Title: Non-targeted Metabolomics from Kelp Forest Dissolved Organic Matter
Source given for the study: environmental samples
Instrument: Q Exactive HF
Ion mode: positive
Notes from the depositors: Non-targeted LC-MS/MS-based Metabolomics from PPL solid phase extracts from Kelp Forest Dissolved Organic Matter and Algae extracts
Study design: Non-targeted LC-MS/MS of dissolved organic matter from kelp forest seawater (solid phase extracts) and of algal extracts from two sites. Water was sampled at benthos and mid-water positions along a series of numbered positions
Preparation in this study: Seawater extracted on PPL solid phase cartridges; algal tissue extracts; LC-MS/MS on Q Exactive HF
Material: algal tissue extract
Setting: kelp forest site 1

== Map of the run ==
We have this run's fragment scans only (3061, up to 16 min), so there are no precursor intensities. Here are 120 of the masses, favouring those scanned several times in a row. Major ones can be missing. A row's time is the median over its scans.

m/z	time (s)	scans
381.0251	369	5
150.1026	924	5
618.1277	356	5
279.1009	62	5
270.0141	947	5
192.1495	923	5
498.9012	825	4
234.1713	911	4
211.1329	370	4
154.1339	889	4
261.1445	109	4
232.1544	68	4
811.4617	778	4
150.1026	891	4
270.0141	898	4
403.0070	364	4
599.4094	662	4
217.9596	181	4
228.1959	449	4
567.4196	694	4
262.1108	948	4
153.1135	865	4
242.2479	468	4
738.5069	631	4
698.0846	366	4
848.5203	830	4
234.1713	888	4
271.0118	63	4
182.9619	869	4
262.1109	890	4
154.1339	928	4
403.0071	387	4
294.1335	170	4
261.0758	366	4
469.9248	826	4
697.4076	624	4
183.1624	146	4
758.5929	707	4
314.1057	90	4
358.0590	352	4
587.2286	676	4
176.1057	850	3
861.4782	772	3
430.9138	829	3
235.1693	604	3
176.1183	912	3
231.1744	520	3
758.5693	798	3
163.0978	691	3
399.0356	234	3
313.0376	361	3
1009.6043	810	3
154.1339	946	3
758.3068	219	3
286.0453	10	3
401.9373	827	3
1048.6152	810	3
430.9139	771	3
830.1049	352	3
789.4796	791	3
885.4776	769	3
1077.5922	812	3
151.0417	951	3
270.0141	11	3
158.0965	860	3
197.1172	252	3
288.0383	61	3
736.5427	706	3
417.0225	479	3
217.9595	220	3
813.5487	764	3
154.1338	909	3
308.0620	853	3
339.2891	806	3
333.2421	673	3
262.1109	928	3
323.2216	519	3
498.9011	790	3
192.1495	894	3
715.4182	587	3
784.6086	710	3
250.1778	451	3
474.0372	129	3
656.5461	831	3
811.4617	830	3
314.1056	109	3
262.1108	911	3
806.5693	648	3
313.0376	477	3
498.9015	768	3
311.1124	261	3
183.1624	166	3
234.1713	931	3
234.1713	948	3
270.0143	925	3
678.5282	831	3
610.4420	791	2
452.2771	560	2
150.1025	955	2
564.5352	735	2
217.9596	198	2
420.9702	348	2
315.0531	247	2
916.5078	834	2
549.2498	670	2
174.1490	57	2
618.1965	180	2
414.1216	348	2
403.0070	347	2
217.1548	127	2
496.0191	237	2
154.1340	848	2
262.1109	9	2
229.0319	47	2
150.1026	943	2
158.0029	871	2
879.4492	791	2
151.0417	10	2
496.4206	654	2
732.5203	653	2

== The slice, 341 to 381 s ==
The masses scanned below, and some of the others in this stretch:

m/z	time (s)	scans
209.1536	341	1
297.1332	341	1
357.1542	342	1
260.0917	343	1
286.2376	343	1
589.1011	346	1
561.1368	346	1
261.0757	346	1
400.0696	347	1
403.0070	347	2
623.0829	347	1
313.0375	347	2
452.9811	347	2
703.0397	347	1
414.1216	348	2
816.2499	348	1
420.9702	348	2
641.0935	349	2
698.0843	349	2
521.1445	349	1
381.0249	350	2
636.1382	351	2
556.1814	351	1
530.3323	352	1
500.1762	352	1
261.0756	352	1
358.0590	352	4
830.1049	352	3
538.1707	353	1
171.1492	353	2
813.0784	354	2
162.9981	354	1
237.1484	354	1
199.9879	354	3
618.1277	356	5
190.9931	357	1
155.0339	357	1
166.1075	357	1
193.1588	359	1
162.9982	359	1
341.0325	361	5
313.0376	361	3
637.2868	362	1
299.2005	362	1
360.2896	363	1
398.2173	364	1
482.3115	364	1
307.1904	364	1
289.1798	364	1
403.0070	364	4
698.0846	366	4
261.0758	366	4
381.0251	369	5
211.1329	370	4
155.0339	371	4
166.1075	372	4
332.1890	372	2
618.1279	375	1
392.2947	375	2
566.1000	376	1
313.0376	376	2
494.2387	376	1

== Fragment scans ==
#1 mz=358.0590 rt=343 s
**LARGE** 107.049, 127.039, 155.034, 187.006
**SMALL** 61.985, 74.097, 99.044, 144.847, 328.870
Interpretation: Formula only (level 4): C14H15NO8S, [M+H]+.
Peaks:
  187.006 C7H7O4S+
  155.034 C7H7O4+
  127.039 C6H7O3+
  107.049 C7H7O+
  99.044 C5H7O2+

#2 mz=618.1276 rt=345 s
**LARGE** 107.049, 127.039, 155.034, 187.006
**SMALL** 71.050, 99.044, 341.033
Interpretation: Small ions: 127.039 C6H7O3+, 107.049 C7H7O+, 99.044 C5H7O2+.

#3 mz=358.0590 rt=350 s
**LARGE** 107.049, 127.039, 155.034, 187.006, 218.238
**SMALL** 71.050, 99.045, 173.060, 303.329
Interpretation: Small ions: 127.039 C6H7O3+, 107.049 C7H7O+, 99.045 C5H7O2+.

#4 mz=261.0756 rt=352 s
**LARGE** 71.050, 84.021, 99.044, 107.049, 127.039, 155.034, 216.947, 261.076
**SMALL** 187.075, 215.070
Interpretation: The ion is C14H13O5+.
Peaks:
  261.076 C14H13O5+ precursor
  215.070 C13H11O3+ (loss of CH2O2)
  187.075 C12H11O2+ (loss of C2H2O3)
  155.034 C7H7O4+
  127.039 C6H7O3+
  107.049 C7H7O+
  99.044 C5H7O2+
  71.050 C4H7O+

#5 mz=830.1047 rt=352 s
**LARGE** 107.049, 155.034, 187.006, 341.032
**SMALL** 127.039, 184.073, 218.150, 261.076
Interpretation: Small ions: 127.039 C6H7O3+, 107.049 C7H7O+.

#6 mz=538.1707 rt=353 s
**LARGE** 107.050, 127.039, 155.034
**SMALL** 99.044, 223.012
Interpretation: Small ions: 107.050 C7H7O+, 99.044 C5H7O2+.

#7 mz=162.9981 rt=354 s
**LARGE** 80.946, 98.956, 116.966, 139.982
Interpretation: Likely inorganic or metal-containing ion.

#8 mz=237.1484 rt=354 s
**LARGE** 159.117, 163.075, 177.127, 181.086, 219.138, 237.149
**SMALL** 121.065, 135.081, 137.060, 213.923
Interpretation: The ion is C14H21O3+.
Peaks:
  237.149 C14H21O3+ precursor
  219.138 C14H19O2+ (loss of H2O)
  181.086 C10H13O3+ (loss of C4H8)
  177.127 C12H17O+ (loss of C2H4O2)
  163.075 C10H11O2+ (loss of C4H10O)
  159.117 C12H15+ (loss of C2H6O3)
  137.060 C8H9O2+
  135.081 C9H11O+
  121.065 C8H9O+

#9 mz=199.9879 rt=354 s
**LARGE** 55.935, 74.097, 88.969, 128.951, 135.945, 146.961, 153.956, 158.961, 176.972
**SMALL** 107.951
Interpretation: Likely inorganic or metal-containing ion.

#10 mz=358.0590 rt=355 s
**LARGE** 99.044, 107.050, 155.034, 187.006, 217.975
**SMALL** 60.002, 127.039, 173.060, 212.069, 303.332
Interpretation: Candidate ion formulas, none certain: C14H16NO8S+ 0.85; C16H13N3O5P+ 0.14. The first would be C14H15NO8S as [M+H]+. If C14H16NO8S+: assigned product ions: 187.006 C7H7O4S+, 173.060 C11H9O2+, 155.034 C7H7O4+, 127.039 C6H7O3+, 107.050 C7H7O+, 99.044 C5H7O2+.

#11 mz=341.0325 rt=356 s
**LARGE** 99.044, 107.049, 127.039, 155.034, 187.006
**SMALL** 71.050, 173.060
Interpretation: Ion formula probably C14H13O8S+.
Chance of each structure for C14H12O8S [M+H]+:
  0.07 O=C(O)c1cc(CCc2ccc(OS(=O)(=O)O)cc2)cc(=O)o1 (in silico)
  0.04 O=C(Cc1ccc(OS(=O)(=O)O)cc1)c1c(O)cc(O)cc1O (in silico)
  0.89 other
Peaks:
  187.006 C7H7O4S+
  173.060 C11H9O2+
  155.034 C7H7O4+
  127.039 C6H7O3+
  107.049 C7H7O+
  99.044 C5H7O2+
  71.050 C4H7O+

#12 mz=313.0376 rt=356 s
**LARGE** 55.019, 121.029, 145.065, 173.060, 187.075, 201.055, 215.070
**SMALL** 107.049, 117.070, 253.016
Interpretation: Ion formula probably C13H13O7S+.
Peaks:
  215.070 C13H11O3+ (loss of H2O4S)
  201.055 C12H9O3+
  187.075 C12H11O2+
  173.060 C11H9O2+
  145.065 C10H9O+
  121.029 C7H5O2+
  117.070 C9H9+
  107.049 C7H7O+
  55.019 C3H3O+

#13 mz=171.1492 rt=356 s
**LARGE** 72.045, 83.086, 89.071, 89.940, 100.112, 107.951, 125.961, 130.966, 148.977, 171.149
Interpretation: [M+H]+ of C9H18N2O; a weak lead is 3-Cyclohexyl-1,1-dimethylurea, CN(C)C(=O)NC1CCCCC1 or something close to it.
Chance of each structure for C9H18N2O [M+H]+:
  0.47 3-Cyclohexyl-1,1-dimethylurea, CN(C)C(=O)NC1CCCCC1
  0.53 other
Peaks:
  171.149 C9H19N2O+ precursor
  100.112 C6H14N+ (loss of C3H5NO)
  89.071 C3H9N2O+ (loss of C6H10)
  83.086 C6H11+ (loss of C3H8N2O)
  72.045 C3H6NO+ (loss of C6H13N)

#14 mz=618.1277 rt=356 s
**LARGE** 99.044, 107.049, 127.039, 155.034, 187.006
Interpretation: Small ions: 107.049 C7H7O+, 99.044 C5H7O2+.

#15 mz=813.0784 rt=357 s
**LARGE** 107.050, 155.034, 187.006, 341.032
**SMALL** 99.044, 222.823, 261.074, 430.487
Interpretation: Small ions: 107.050 C7H7O+, 99.044 C5H7O2+.

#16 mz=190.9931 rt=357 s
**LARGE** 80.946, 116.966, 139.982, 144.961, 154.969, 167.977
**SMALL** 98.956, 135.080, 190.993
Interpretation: Likely inorganic or metal-containing ion.

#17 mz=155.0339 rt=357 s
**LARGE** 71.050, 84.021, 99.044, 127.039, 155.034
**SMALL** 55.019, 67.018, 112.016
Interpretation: The ion is C7H7O4+.
Peaks:
  155.034 C7H7O4+ precursor
  127.039 C6H7O3+ (loss of CO)
  99.044 C5H7O2+ (loss of C2O2)
  71.050 C4H7O+ (loss of C3O3)
  67.018 C4H3O+ (loss of C3H4O3)
  55.019 C3H3O+

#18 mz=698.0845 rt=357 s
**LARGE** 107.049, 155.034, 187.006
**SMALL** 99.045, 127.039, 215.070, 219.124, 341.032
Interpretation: Small ions: 127.039 C6H7O3+, 107.049 C7H7O+, 99.045 C5H7O2+.

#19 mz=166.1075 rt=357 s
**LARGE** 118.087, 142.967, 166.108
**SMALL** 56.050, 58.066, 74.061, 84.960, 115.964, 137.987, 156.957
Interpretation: The ion is C6H16NO4+.
Chance of each structure for C6H15NO4 [M+H]+:
  0.45 2-hydroxy-N,N-bis(2-hydroxyethyl)ethanamine oxide, [O-][N+](CCO)(CCO)CCO
  0.55 other
Peaks:
  166.108 C6H16NO4+ precursor
  118.087 C5H12NO2+ (loss of CH4O2)
  74.061 C3H8NO+ (loss of C3H8O3)
  58.066 C3H8N+
  56.050 C3H6N+

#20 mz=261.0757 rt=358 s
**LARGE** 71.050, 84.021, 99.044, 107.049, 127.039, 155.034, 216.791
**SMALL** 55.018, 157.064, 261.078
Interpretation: The ion is C14H13O5+.
Peaks:
  261.078 C14H13O5+ precursor
  155.034 C7H7O4+
  127.039 C6H7O3+
  107.049 C7H7O+
  99.044 C5H7O2+
  71.050 C4H7O+
  55.018 C3H3O+

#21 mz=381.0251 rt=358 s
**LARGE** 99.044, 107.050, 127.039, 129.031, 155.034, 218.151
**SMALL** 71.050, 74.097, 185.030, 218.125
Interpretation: Ion formula probably C14H14NaO9S+. Another ion of the same compound would help confirm this.
Peaks:
  185.030 C4H9O8+
  155.034 C7H7O4+
  129.031 C7H6NaO+
  127.039 C6H7O3+
  107.050 C7H7O+
  99.044 C5H7O2+
  71.050 C4H7O+

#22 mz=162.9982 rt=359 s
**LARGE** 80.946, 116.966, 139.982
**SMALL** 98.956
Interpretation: Likely inorganic or metal-containing ion.

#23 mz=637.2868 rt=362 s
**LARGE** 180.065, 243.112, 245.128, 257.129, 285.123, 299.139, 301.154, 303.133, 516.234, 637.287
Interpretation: Unknown.

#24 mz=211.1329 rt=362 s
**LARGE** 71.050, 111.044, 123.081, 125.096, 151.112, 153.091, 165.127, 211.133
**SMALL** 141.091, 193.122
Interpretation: The ion is C12H19O3+.
Peaks:
  211.133 C12H19O3+ precursor
  193.122 C12H17O2+ (loss of H2O)
  165.127 C11H17O+ (loss of CH2O2)
  153.091 C9H13O2+ (loss of C3H6O)
  151.112 C10H15O+ (loss of C2H4O2)
  141.091 C8H13O2+ (loss of C4H6O)
  125.096 C8H13O+ (loss of C4H6O2)
  123.081 C8H11O+ (loss of C4H8O2)
  111.044 C6H7O2+
  71.050 C4H7O+

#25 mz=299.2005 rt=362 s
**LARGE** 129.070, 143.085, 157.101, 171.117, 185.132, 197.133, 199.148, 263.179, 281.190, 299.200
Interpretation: The ion is C20H27O2+.
Peaks:
  299.200 C20H27O2+ precursor
  281.190 C20H25O+ (loss of H2O)
  263.179 C20H23+ (loss of 2 H2O)
  199.148 C15H19+
  197.133 C15H17+
  185.132 C14H17+
  171.117 C13H15+
  157.101 C12H13+
  143.085 C11H11+
  129.070 C10H9+

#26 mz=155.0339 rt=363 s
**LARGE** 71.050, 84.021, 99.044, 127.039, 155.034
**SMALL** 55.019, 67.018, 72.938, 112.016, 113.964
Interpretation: The ion is C7H7O4+.
Peaks:
  155.034 C7H7O4+ precursor
  127.039 C6H7O3+ (loss of CO)
  99.044 C5H7O2+ (loss of C2O2)
  71.050 C4H7O+ (loss of C3O3)
  67.018 C4H3O+ (loss of C3H4O3)
  55.019 C3H3O+

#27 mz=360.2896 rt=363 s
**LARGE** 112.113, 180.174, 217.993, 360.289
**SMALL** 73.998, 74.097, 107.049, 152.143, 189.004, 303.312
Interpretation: Ion formula probably C23H38NO2+.
Peaks:
  360.289 C23H38NO2+ precursor
  180.174 C12H22N+
  152.143 C10H18N+
  112.113 C7H14N+
  107.049 C7H7O+
  74.097 C4H12N+

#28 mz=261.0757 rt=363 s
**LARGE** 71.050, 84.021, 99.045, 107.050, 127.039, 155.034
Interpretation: The ion is C14H13O5+.
Peaks:
  155.034 C7H7O4+
  127.039 C6H7O3+
  107.050 C7H7O+
  99.045 C5H7O2+
  71.050 C4H7O+

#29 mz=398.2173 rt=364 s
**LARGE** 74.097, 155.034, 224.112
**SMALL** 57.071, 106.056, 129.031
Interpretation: Ion formula probably C20H32NO7+.
Peaks:
  155.034 C7H7O4+
  74.097 C4H12N+
  57.071 C4H9+

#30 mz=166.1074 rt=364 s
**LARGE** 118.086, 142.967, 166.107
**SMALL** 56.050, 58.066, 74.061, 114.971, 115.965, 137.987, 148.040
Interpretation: The ion is C6H16NO4+.
Chance of each structure for C6H15NO4 [M+H]+:
  0.45 2-hydroxy-N,N-bis(2-hydroxyethyl)ethanamine oxide, [O-][N+](CCO)(CCO)CCO
  0.55 other
Peaks:
  166.107 C6H16NO4+ precursor
  118.086 C5H12NO2+ (loss of CH4O2)
  74.061 C3H8NO+ (loss of C3H8O3)
  58.066 C3H8N+
  56.050 C3H6N+

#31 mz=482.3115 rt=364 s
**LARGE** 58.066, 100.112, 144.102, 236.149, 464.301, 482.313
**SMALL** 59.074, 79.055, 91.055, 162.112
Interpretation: Formula only (level 4): C26H43NO7, [M+H]+.
Peaks:
  482.313 C26H44NO7+ precursor
  464.301 C26H42NO6+ (loss of H2O)
  236.149 C10H22NO5+
  162.112 C7H16NO3+
  144.102 C7H14NO2+
  100.112 C6H14N+
  91.055 C7H7+
  79.055 C6H7+
  58.066 C3H8N+

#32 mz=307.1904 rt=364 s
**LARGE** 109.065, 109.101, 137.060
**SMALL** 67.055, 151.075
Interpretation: The ion is C18H27O4+.
Peaks:
  151.075 C9H11O2+
  137.060 C8H9O2+
  109.101 C8H13+
  109.065 C7H9O+
  67.055 C5H7+

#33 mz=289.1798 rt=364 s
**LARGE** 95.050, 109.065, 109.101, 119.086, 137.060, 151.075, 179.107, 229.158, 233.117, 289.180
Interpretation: The ion is C18H25O3+.
Peaks:
  289.180 C18H25O3+ precursor
  233.117 C14H17O3+ (loss of C4H8)
  179.107 C11H15O2+
  151.075 C9H11O2+
  137.060 C8H9O2+
  119.086 C9H11+
  109.101 C8H13+
  109.065 C7H9O+
  95.050 C6H7O+

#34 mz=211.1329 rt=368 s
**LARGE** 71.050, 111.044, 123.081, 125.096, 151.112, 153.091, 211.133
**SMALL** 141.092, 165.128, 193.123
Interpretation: The ion is C12H19O3+.
Peaks:
  211.133 C12H19O3+ precursor
  193.123 C12H17O2+ (loss of H2O)
  165.128 C11H17O+ (loss of CH2O2)
  153.091 C9H13O2+ (loss of C3H6O)
  151.112 C10H15O+ (loss of C2H4O2)
  141.092 C8H13O2+ (loss of C4H6O)
  125.096 C8H13O+ (loss of C4H6O2)
  123.081 C8H11O+ (loss of C4H8O2)
  111.044 C6H7O2+
  71.050 C4H7O+

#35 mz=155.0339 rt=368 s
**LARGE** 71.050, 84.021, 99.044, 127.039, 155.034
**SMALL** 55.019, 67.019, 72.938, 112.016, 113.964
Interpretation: The ion is C7H7O4+.
Peaks:
  155.034 C7H7O4+ precursor
  127.039 C6H7O3+ (loss of CO)
  99.044 C5H7O2+ (loss of C2O2)
  71.050 C4H7O+ (loss of C3O3)
  67.019 C4H3O+ (loss of C3H4O3)
  55.019 C3H3O+

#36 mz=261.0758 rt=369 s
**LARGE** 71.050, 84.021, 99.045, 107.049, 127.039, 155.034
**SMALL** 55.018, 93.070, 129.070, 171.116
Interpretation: The ion is C14H13O5+.
Peaks:
  155.034 C7H7O4+
  129.070 C10H9+
  127.039 C6H7O3+
  107.049 C7H7O+
  99.045 C5H7O2+
  93.070 C7H9+
  71.050 C4H7O+
  55.018 C3H3O+

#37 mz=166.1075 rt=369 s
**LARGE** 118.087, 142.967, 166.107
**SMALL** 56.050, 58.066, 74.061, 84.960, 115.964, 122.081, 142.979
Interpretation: The ion is C6H16NO4+.
Chance of each structure for C6H15NO4 [M+H]+:
  0.48 2-hydroxy-N,N-bis(2-hydroxyethyl)ethanamine oxide, [O-][N+](CCO)(CCO)CCO
  0.52 other
Peaks:
  166.107 C6H16NO4+ precursor
  122.081 C4H12NO3+ (loss of C2H4O)
  118.087 C5H12NO2+ (loss of CH4O2)
  74.061 C3H8NO+ (loss of C3H8O3)
  58.066 C3H8N+
  56.050 C3H6N+

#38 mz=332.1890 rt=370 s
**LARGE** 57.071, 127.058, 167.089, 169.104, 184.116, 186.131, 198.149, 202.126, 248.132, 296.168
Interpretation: Ion C16H30NO4S+, likely [M+H]+ of C16H29NO4S; structure open.
Peaks:
  296.168 C16H26NO2S+ (loss of 2 H2O)
  248.132 C11H22NO3S+ (loss of C5H8O)
  202.126 C10H20NOS+
  198.149 C11H20NO2+
  186.131 C10H20NS+
  184.116 C10H18NS+
  169.104 C10H17S+
  167.089 C10H15S+
  127.058 C7H11S+
  57.071 C4H9+

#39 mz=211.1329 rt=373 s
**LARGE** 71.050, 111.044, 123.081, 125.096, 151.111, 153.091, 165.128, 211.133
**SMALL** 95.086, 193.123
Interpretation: The ion is C12H19O3+.
Peaks:
  211.133 C12H19O3+ precursor
  193.123 C12H17O2+ (loss of H2O)
  165.128 C11H17O+ (loss of CH2O2)
  153.091 C9H13O2+ (loss of C3H6O)
  151.111 C10H15O+ (loss of C2H4O2)
  125.096 C8H13O+ (loss of C4H6O2)
  123.081 C8H11O+ (loss of C4H8O2)
  111.044 C6H7O2+
  95.086 C7H11+
  71.050 C4H7O+

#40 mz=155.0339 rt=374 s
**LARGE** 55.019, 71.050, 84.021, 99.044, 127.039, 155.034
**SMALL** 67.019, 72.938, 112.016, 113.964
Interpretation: The ion is C7H7O4+.
Peaks:
  155.034 C7H7O4+ precursor
  127.039 C6H7O3+ (loss of CO)
  99.044 C5H7O2+ (loss of C2O2)
  71.050 C4H7O+ (loss of C3O3)
  67.019 C4H3O+ (loss of C3H4O3)
  55.019 C3H3O+

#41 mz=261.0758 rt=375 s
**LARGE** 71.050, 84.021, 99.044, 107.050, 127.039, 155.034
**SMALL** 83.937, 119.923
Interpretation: The ion is C14H13O5+.
Peaks:
  155.034 C7H7O4+
  127.039 C6H7O3+
  107.050 C7H7O+
  99.044 C5H7O2+
  71.050 C4H7O+

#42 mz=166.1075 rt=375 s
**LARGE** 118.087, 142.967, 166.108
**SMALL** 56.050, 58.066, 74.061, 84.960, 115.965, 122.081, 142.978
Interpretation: The ion is C6H16NO4+.
Chance of each structure for C6H15NO4 [M+H]+:
  0.48 2-hydroxy-N,N-bis(2-hydroxyethyl)ethanamine oxide, [O-][N+](CCO)(CCO)CCO
  0.52 other
Peaks:
  166.108 C6H16NO4+ precursor
  122.081 C4H12NO3+ (loss of C2H4O)
  118.087 C5H12NO2+ (loss of CH4O2)
  74.061 C3H8NO+ (loss of C3H8O3)
  58.066 C3H8N+
  56.050 C3H6N+

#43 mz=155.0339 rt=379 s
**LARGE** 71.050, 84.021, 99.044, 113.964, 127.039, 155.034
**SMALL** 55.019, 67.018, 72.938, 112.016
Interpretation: The ion is C7H7O4+.
Peaks:
  155.034 C7H7O4+ precursor
  127.039 C6H7O3+ (loss of CO)
  99.044 C5H7O2+ (loss of C2O2)
  71.050 C4H7O+ (loss of C3O3)
  67.018 C4H3O+ (loss of C3H4O3)
  55.019 C3H3O+

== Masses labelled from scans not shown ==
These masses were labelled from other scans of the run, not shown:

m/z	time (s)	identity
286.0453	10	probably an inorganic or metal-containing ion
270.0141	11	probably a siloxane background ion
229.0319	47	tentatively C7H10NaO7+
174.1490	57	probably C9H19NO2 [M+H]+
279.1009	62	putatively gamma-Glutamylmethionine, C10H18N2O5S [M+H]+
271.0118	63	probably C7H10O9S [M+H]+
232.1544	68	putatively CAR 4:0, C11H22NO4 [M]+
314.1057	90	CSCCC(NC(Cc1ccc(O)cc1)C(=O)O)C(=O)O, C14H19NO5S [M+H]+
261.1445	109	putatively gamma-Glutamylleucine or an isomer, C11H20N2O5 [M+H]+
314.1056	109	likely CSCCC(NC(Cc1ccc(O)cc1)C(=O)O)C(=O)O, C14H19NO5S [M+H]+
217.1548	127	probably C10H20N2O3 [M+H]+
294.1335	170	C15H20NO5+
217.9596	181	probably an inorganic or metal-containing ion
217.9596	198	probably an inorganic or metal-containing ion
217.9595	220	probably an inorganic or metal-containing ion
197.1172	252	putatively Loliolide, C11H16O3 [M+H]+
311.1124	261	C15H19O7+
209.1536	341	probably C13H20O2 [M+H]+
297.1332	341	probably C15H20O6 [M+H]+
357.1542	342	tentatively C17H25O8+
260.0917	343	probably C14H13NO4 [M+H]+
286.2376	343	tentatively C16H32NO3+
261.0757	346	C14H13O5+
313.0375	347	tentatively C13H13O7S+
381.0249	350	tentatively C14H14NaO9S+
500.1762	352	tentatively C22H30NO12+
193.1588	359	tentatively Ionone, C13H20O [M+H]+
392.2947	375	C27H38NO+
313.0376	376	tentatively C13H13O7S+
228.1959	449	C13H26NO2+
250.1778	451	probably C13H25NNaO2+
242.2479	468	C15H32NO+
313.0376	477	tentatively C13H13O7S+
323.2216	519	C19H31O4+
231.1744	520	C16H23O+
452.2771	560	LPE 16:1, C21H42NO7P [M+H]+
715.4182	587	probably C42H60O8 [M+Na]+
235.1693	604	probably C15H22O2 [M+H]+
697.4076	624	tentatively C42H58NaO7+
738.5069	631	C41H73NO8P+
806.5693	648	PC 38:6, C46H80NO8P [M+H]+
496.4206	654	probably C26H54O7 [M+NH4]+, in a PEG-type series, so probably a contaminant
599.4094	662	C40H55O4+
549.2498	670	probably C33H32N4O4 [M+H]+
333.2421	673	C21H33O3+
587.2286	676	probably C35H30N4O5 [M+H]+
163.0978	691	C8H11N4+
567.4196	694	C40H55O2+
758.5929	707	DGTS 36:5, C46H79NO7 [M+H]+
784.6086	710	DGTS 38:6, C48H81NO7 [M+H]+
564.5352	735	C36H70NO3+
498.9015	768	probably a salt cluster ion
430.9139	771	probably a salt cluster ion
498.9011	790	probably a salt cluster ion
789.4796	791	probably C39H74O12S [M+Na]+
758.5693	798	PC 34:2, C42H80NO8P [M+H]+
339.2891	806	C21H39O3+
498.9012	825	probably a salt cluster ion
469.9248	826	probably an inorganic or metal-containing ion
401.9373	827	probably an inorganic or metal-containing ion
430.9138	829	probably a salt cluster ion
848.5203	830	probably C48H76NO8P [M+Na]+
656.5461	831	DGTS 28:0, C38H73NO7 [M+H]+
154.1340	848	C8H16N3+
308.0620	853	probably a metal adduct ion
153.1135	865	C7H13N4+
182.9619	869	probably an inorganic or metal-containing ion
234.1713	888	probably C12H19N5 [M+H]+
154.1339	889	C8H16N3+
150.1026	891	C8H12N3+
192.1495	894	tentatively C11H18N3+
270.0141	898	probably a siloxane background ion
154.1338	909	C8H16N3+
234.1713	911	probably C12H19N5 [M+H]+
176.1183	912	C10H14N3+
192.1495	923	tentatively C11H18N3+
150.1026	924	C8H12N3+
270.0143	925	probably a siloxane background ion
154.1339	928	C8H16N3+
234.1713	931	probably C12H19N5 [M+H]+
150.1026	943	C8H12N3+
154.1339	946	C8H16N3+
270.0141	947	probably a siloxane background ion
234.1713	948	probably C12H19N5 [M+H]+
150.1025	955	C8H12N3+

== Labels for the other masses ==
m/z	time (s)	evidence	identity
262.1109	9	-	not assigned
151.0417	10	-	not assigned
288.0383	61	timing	probably [M+NH4]+ of the molecule that gives 271.0118 (C7H10O9S)
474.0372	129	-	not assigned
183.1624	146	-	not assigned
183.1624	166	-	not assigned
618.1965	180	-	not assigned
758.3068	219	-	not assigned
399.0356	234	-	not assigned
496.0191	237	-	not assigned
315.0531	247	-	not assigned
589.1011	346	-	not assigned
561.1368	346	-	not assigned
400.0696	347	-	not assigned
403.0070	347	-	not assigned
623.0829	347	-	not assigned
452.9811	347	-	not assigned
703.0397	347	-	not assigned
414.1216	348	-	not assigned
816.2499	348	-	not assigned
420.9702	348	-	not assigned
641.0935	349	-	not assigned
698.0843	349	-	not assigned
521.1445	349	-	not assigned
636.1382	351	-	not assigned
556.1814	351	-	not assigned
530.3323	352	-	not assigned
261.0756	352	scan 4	C14H13O5+
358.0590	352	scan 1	probably C14H15NO8S [M+H]+
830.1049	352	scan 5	not assigned
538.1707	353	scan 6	not assigned
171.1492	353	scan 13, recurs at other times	tentatively 3-Cyclohexyl-1,1-dimethylurea or an isomer, C9H18N2O [M+H]+ (perhaps background, or a peak's tail)
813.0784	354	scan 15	not assigned
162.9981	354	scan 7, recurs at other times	probably an inorganic or metal-containing ion (perhaps background, or a peak's tail)
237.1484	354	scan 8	C14H21O3+
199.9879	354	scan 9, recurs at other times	probably an inorganic or metal-containing ion (perhaps background, or a peak's tail)
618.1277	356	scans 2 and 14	not assigned
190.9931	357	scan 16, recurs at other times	probably an inorganic or metal-containing ion (perhaps background, or a peak's tail)
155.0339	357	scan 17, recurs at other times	C7H7O4+ (perhaps background, or a peak's tail)
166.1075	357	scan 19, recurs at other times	C6H16NO4+ (perhaps background, or a peak's tail)
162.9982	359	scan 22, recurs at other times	probably an inorganic or metal-containing ion (perhaps background, or a peak's tail)
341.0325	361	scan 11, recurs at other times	tentatively C14H13O8S+ (perhaps background, or a peak's tail)
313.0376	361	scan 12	tentatively C13H13O7S+
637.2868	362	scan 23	not assigned
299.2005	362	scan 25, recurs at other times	C20H27O2+ (perhaps background, or a peak's tail)
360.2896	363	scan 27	tentatively C23H38NO2+
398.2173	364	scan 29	tentatively C20H32NO7+
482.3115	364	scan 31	probably C26H43NO7 [M+H]+
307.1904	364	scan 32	C18H27O4+
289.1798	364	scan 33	C18H25O3+
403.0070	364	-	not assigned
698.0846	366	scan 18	not assigned
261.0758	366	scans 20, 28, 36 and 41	C14H13O5+
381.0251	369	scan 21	tentatively C14H14NaO9S+
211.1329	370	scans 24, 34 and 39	C12H19O3+
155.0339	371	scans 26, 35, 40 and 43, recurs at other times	C7H7O4+ (perhaps background, or a peak's tail)
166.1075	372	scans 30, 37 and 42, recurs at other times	C6H16NO4+ (perhaps background, or a peak's tail)
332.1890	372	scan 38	probably C16H29NO4S [M+H]+
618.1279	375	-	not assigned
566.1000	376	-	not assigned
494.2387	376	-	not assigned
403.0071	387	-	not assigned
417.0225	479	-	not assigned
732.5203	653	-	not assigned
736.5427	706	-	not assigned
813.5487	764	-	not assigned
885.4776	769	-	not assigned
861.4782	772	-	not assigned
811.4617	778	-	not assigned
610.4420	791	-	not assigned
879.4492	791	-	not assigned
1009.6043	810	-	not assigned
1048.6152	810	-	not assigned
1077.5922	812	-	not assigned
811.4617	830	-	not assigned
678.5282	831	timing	probably [M+Na]+ of the molecule that gives 656.5461 (DGTS 28:0)
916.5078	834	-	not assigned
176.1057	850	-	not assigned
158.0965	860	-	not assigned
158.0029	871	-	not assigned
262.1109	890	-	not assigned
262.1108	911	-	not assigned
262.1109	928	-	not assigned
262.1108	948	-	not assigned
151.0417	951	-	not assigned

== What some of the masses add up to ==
- At 63 s, 2 masses probably come from one molecule, C7H10O9S: 271.0118 [M+H]+ and 288.0383 [M+NH4]+.
- At 831 s, 2 masses probably come from one molecule, DGTS 28:0 (C38H73NO7): 656.5461 [M+H]+ and 678.5282 [M+Na]+.